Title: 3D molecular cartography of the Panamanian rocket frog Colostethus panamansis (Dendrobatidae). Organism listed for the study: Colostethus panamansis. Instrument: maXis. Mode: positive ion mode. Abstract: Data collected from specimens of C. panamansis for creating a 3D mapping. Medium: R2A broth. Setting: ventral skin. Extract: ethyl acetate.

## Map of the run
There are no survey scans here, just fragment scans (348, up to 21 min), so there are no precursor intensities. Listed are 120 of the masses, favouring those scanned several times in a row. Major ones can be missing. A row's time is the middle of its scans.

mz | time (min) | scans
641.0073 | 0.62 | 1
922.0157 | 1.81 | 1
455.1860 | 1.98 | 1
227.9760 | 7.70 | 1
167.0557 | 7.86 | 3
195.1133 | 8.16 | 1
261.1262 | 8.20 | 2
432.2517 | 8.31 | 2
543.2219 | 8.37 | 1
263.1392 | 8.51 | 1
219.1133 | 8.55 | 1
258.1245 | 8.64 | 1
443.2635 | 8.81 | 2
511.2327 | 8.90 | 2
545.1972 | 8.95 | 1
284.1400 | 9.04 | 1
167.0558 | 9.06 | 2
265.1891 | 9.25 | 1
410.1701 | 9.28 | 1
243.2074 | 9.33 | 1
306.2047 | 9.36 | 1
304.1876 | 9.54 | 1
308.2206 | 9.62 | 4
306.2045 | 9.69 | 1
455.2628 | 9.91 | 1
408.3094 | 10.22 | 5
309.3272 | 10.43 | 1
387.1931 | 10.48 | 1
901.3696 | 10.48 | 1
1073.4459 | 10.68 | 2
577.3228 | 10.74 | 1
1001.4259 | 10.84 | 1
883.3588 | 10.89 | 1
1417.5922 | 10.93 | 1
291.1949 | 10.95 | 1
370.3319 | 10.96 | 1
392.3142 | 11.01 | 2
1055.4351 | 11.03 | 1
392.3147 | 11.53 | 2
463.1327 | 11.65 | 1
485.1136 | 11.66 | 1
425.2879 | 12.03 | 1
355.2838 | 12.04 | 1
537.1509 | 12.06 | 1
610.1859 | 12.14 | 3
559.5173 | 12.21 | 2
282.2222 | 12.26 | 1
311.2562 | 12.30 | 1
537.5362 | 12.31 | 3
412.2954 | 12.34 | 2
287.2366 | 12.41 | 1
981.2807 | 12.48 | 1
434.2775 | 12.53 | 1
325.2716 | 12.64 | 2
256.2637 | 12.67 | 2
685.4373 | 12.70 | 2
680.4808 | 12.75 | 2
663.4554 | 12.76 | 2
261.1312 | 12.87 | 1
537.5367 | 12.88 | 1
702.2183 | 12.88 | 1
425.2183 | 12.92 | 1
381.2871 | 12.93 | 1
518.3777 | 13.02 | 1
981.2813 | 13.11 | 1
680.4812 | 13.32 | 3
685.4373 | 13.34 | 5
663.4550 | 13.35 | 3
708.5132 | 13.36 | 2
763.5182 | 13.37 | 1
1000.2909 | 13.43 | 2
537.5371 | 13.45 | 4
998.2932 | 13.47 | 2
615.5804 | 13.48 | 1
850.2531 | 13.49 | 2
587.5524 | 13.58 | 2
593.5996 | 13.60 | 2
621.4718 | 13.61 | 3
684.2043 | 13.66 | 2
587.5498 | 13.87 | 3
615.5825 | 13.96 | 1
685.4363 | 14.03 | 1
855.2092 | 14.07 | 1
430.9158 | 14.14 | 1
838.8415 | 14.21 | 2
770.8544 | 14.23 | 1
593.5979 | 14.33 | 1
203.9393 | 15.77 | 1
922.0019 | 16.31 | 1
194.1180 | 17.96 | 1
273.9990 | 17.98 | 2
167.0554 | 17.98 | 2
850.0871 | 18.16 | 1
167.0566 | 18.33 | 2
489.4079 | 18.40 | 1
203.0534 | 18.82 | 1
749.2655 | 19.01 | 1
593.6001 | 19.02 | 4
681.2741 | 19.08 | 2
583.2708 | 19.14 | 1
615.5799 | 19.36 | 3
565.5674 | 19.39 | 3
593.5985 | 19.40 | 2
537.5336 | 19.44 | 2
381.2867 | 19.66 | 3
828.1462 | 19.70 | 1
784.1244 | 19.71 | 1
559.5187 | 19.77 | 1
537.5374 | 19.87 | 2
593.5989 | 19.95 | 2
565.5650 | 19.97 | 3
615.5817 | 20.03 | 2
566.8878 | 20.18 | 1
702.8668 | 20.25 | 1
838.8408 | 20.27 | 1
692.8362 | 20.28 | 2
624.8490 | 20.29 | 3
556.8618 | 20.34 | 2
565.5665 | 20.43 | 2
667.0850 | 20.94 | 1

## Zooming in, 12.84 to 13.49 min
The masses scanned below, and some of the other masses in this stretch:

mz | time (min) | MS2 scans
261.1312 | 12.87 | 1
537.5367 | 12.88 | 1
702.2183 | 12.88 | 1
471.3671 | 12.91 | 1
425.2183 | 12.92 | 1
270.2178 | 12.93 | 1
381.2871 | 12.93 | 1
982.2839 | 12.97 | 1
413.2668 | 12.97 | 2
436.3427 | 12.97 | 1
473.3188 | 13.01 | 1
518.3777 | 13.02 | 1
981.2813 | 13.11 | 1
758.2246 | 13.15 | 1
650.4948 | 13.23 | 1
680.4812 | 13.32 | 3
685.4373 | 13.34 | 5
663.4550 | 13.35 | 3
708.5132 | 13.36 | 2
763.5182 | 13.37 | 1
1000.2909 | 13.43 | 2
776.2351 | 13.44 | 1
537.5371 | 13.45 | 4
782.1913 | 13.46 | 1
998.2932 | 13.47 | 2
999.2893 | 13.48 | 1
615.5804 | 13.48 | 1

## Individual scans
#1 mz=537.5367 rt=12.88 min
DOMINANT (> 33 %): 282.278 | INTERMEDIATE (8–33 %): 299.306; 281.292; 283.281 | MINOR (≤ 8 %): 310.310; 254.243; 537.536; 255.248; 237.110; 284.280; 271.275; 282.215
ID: Tentatively N-[2-(hexadecanoylamino)ethyl]hexadecanamide, CCCCCCCCCCCCCCCC(=O)NCCNC(=O)CCCCCCCCCCCCCCC or a related isomer (C34H68N2O2, [M+H]+). A better scan would help confirm this. Confidence 0.59.
Peaks:
282.278 C18H36NO+
299.306 C18H39N2O+
310.310 C20H40NO+
537.536 precursor

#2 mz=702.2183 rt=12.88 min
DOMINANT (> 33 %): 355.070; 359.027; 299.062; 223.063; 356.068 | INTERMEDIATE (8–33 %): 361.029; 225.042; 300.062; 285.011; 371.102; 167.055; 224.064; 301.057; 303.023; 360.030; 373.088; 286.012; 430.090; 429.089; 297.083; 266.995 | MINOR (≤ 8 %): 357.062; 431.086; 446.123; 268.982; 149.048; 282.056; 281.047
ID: Reads as siloxane background ion. Confidence 0.95.

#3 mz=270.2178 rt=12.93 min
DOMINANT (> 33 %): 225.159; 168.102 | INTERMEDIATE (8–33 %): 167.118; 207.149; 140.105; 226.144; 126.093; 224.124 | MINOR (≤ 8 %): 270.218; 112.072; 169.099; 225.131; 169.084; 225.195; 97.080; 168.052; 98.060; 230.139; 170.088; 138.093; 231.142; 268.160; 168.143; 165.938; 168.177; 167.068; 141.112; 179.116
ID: Ion C14H28N3O2+, likely [M+H]+ of C14H27N3O2; structure open. Confidence 0.86.
Peaks:
126.093 C7H12NO+
140.105 C8H14NO+
167.118 C9H15N2O+
168.102 C9H14NO2+
207.149 C12H19N2O+
225.159 C12H21N2O2+
225.195 C13H25N2O+
270.218 precursor

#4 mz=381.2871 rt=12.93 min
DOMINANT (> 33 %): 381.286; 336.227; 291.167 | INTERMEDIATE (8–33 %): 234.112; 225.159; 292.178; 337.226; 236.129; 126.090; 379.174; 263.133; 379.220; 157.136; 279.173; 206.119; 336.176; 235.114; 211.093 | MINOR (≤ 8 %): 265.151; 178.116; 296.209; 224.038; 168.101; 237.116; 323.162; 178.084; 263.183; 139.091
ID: Ion C20H37N4O3+, likely [M+H]+ of C20H36N4O3; structure open. Confidence 0.79.
Peaks:
126.090 C7H12NO+
168.101 C9H14NO2+
206.119 C12H16NO2+
225.159 C12H21N2O2+
236.129 C13H18NO3+
279.173 C15H23N2O3+
336.227 C18H30N3O3+
337.226 C17H29N4O3+
381.286 precursor

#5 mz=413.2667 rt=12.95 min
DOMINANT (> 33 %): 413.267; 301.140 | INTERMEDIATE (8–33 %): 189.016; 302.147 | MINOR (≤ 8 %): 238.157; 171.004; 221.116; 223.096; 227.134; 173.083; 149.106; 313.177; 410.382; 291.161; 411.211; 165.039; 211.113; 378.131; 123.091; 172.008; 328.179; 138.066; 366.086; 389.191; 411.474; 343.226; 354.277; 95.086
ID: Tentatively Dioctyl Phthalate, CCCCCCCCOC(=O)c1ccccc1C(=O)OCCCCCCCC or a related isomer (C24H38O4, [M+Na]+). Confidence 0.58. Class: Benzene and substituted derivatives.
Peaks:
95.086 C7H11+
173.083 C8H13O4+
211.113 C15H15O+
291.161 C17H23O4+
301.140 C16H22NaO4+
313.177 C18H26NaO3+
413.267 precursor

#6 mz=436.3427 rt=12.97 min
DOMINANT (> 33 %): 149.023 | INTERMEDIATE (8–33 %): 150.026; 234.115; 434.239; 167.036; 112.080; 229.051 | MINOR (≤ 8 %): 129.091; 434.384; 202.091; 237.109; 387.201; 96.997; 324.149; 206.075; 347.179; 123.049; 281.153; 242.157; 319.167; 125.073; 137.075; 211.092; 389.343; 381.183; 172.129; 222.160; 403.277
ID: Tentative composition C26H46NO4+. Confidence 0.64. Class: Benzene and substituted derivatives.
Peaks:
129.091 C7H13O2+
149.023 C8H5O3+
167.036 C8H7O4+
234.115 C13H16NO3+

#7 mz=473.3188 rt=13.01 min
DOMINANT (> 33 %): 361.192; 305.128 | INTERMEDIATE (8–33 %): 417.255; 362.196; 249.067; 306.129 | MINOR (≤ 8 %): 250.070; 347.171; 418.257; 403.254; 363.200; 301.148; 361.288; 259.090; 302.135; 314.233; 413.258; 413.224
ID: Ion C29H46O3P+, likely [M+H]+ of C29H45O3P; structure open. Confidence 0.93. Class: Benzene and substituted derivatives.
Peaks:
249.067 C13H14O3P+
305.128 C17H22O3P+
361.192 C21H30O3P+
417.255 C25H38O3P+
Candidates for C29H45O3P [M+H]+, with the chance of each:
CC(C)(C)c1ccc(OP(C)(=O)Oc2ccc(C(C)(C)C)cc2C(C)(C)C)c(C(C)(C)C)c1: 0.25
bis(2,4-ditert-butylphenyl) methyl phosphite, COP(Oc1ccc(C(C)(C)C)cc1C(C)(C)C)Oc1ccc(C(C)(C)C)cc1C(C)(C)C: 0.14
Cc1cc(C(C)(C)C)c(OP(O)Oc2ccc(C(C)(C)C)cc2C(C)(C)C)c(C(C)(C)C)c1: 0.11
not listed: 0.50

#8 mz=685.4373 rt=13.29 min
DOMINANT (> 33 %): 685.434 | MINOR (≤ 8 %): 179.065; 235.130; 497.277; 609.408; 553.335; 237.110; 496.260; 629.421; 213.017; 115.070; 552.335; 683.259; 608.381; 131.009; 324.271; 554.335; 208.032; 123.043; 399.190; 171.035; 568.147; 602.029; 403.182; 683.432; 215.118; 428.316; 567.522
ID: Tentative composition C42H63NaO4P+. This ion alone may not settle the call.

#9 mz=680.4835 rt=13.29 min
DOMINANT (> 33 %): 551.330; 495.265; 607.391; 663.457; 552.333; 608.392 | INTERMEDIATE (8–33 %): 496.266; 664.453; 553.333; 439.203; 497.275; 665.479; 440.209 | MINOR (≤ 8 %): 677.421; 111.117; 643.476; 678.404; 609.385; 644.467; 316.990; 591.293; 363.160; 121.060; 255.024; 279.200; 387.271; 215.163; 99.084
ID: Tentative composition C42H67NO4P+. Confidence 0.86. Class: Organic phosphoric acids and derivatives.
Peaks:
111.117 C8H15+
439.203 C26H32O4P+
495.265 C30H40O4P+
551.330 C34H48O4P+
607.391 C38H56O4P+
663.457 C42H64O4P+
664.453 C41H63NO4P+

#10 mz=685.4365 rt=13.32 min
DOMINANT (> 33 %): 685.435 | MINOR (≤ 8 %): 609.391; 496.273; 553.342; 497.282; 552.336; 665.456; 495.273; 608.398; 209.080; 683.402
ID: Tentative composition C42H63NaO4P+. Confidence 0.84. Class: Organic phosphoric acids and derivatives. This ion alone may not settle the call.

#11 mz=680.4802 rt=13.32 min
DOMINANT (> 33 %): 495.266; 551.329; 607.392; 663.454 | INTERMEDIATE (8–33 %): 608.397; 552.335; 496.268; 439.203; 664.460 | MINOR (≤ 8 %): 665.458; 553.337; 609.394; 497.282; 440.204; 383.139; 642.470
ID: Likely Tris(2,4-di-tert-butylphenyl)phosphate, CC(C)(C)c1ccc(OP(=O)(Oc2ccc(C(C)(C)C)cc2C(C)(C)C)Oc2ccc(C(C)(C)C)cc2C(C)(C)C)c(C(C)(C)C)c1 (C42H63O4P, [M+NH4]+). Confidence 0.80. Class: Organic phosphoric acids and derivatives.
Peaks:
439.203 C26H32O4P+
495.266 C30H40O4P+
551.329 C34H48O4P+
607.392 C38H56O4P+
663.454 C42H64O4P+
Candidates for C42H63O4P [M+NH4]+, with the chance of each:
Tris(2,4-di-tert-butylphenyl)phosphate, CC(C)(C)c1ccc(OP(=O)(Oc2ccc(C(C)(C)C)cc2C(C)(C)C)Oc2ccc(C(C)(C)C)cc2C(C)(C)C)c(C(C)(C)C)c1: 0.80
not listed: 0.20

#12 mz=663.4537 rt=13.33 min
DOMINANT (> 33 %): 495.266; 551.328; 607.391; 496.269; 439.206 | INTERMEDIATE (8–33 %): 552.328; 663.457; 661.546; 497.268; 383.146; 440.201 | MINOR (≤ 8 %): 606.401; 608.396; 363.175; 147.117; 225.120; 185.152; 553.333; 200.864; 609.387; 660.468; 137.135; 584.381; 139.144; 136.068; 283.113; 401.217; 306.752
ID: Comes out with scan 11, and together they fit one molecule, C42H63O4P, as [M+NH4]+ there and [M+H]+ here. Formula C42H63O4P, ion [M+H]+. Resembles Tris(2,4-di-tert-butylphenyl)phosphate (CC(C)(C)c1ccc(OP(=O)(Oc2ccc(C(C)(C)C)cc2C(C)(C)C)Oc2ccc(C(C)(C)C)cc2C(C)(C)C)c(C(C)(C)C)c1) but not peak for peak; possibly an isomer. Belongs to Organic acids and derivatives / Organic phosphoric acids and derivatives.
Peaks:
439.206 C26H32O4P+
495.266 C30H40O4P+
551.328 C34H48O4P+
607.391 C38H56O4P+
663.457 precursor

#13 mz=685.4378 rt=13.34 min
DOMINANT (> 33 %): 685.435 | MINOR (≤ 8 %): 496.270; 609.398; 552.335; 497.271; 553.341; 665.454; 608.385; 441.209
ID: Appears at about the same time as scan 11, and the two masses fit one molecule, C42H63O4P, as [M+NH4]+ there and [M+Na]+ here. So this ion is probably C42H63NaO4P+.

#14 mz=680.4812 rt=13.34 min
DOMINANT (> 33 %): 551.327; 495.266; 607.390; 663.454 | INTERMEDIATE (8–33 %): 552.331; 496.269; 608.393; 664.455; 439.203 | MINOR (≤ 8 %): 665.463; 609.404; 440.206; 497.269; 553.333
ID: Tentative composition C42H67NO4P+. Confidence 0.86. Class: Organic phosphoric acids and derivatives.
Peaks:
439.203 C26H32O4P+
495.266 C30H40O4P+
551.327 C34H48O4P+
607.390 C38H56O4P+
609.404 C38H58O4P+
663.454 C42H64O4P+

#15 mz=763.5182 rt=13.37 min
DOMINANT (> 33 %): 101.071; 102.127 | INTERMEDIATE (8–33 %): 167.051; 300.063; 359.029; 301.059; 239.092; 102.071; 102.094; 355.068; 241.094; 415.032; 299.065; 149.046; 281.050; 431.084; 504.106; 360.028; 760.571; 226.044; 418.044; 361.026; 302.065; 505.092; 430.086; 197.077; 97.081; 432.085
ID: Small ions: 102.127 C6H16N+, 101.071 C4H9N2O+. No formula scored well. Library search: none.

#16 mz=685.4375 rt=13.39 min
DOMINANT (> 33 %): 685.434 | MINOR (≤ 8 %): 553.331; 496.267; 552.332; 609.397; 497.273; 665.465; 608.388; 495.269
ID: Comes out with scan 11, and the two masses fit one molecule, C42H63O4P, as [M+NH4]+ there and [M+Na]+ here. That would make the ion C42H63NaO4P+.

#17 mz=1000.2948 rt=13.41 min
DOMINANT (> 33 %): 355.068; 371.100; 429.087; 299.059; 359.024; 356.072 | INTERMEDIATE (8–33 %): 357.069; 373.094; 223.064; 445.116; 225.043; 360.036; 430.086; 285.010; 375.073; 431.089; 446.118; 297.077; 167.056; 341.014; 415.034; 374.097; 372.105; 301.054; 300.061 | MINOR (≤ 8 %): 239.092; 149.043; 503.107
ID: Reads as siloxane background ion. Confidence 0.95.

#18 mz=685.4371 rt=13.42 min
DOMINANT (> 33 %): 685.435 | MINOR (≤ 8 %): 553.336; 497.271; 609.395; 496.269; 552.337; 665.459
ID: Comes out with scan 11, and the two masses fit one molecule, C42H63O4P, as [M+NH4]+ there and [M+Na]+ here. That would make the ion C42H63NaO4P+.

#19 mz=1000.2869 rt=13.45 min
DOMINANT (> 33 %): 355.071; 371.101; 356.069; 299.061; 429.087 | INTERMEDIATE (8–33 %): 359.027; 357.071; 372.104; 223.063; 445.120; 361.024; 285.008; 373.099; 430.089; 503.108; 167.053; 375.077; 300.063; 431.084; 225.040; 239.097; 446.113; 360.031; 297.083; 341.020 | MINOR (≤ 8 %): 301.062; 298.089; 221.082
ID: Reads as siloxane background ion. Confidence 0.95.

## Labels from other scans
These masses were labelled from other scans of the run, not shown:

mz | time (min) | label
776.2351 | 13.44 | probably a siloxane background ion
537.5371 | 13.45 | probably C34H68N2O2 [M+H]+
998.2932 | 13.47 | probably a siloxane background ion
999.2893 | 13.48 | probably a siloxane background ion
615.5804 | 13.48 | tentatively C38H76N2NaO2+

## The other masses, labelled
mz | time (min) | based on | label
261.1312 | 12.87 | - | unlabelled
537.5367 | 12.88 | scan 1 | tentatively N-[2-(hexadecanoylamino)ethyl]hexadecanamide or an isomer, C34H68N2O2 [M+H]+, usually a lab contaminant
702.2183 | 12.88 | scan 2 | probably a siloxane background ion
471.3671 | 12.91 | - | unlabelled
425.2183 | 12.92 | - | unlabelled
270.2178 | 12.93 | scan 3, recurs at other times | probably C14H27N3O2 [M+H]+ (perhaps background, or a peak's tail)
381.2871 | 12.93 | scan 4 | probably C20H36N4O3 [M+H]+
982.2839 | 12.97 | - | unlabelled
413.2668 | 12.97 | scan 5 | tentatively Dioctyl Phthalate or an isomer, C24H38O4 [M+Na]+, usually a lab contaminant
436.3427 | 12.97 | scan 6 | tentatively C26H46NO4+
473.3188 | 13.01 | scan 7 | probably C29H45O3P [M+H]+
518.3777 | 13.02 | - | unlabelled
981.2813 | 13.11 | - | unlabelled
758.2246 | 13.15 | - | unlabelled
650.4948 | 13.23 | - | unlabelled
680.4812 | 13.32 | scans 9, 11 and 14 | likely Tris(2,4-di-tert-butylphenyl)phosphate, C42H63O4P [M+NH4]+, usually a lab contaminant
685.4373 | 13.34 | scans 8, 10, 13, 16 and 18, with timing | probably [M+Na]+ of the molecule that gives 680.4812 (likely Tris(2,4-di-tert-butylphenyl)phosphate), usually a lab contaminant
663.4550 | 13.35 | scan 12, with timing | probably [M+H]+ of the molecule that gives 680.4812 (likely Tris(2,4-di-tert-butylphenyl)phosphate), usually a lab contaminant
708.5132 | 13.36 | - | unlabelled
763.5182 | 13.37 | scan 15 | unlabelled
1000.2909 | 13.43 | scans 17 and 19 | probably a siloxane background ion
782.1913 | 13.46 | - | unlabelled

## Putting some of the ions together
- At 13.32 min, 3 masses probably come from one molecule, likely Tris(2,4-di-tert-butylphenyl)phosphate (C42H63O4P), usually a lab contaminant: 680.4812 [M+NH4]+, 663.4550 [M+H]+ and 685.4373 [M+Na]+.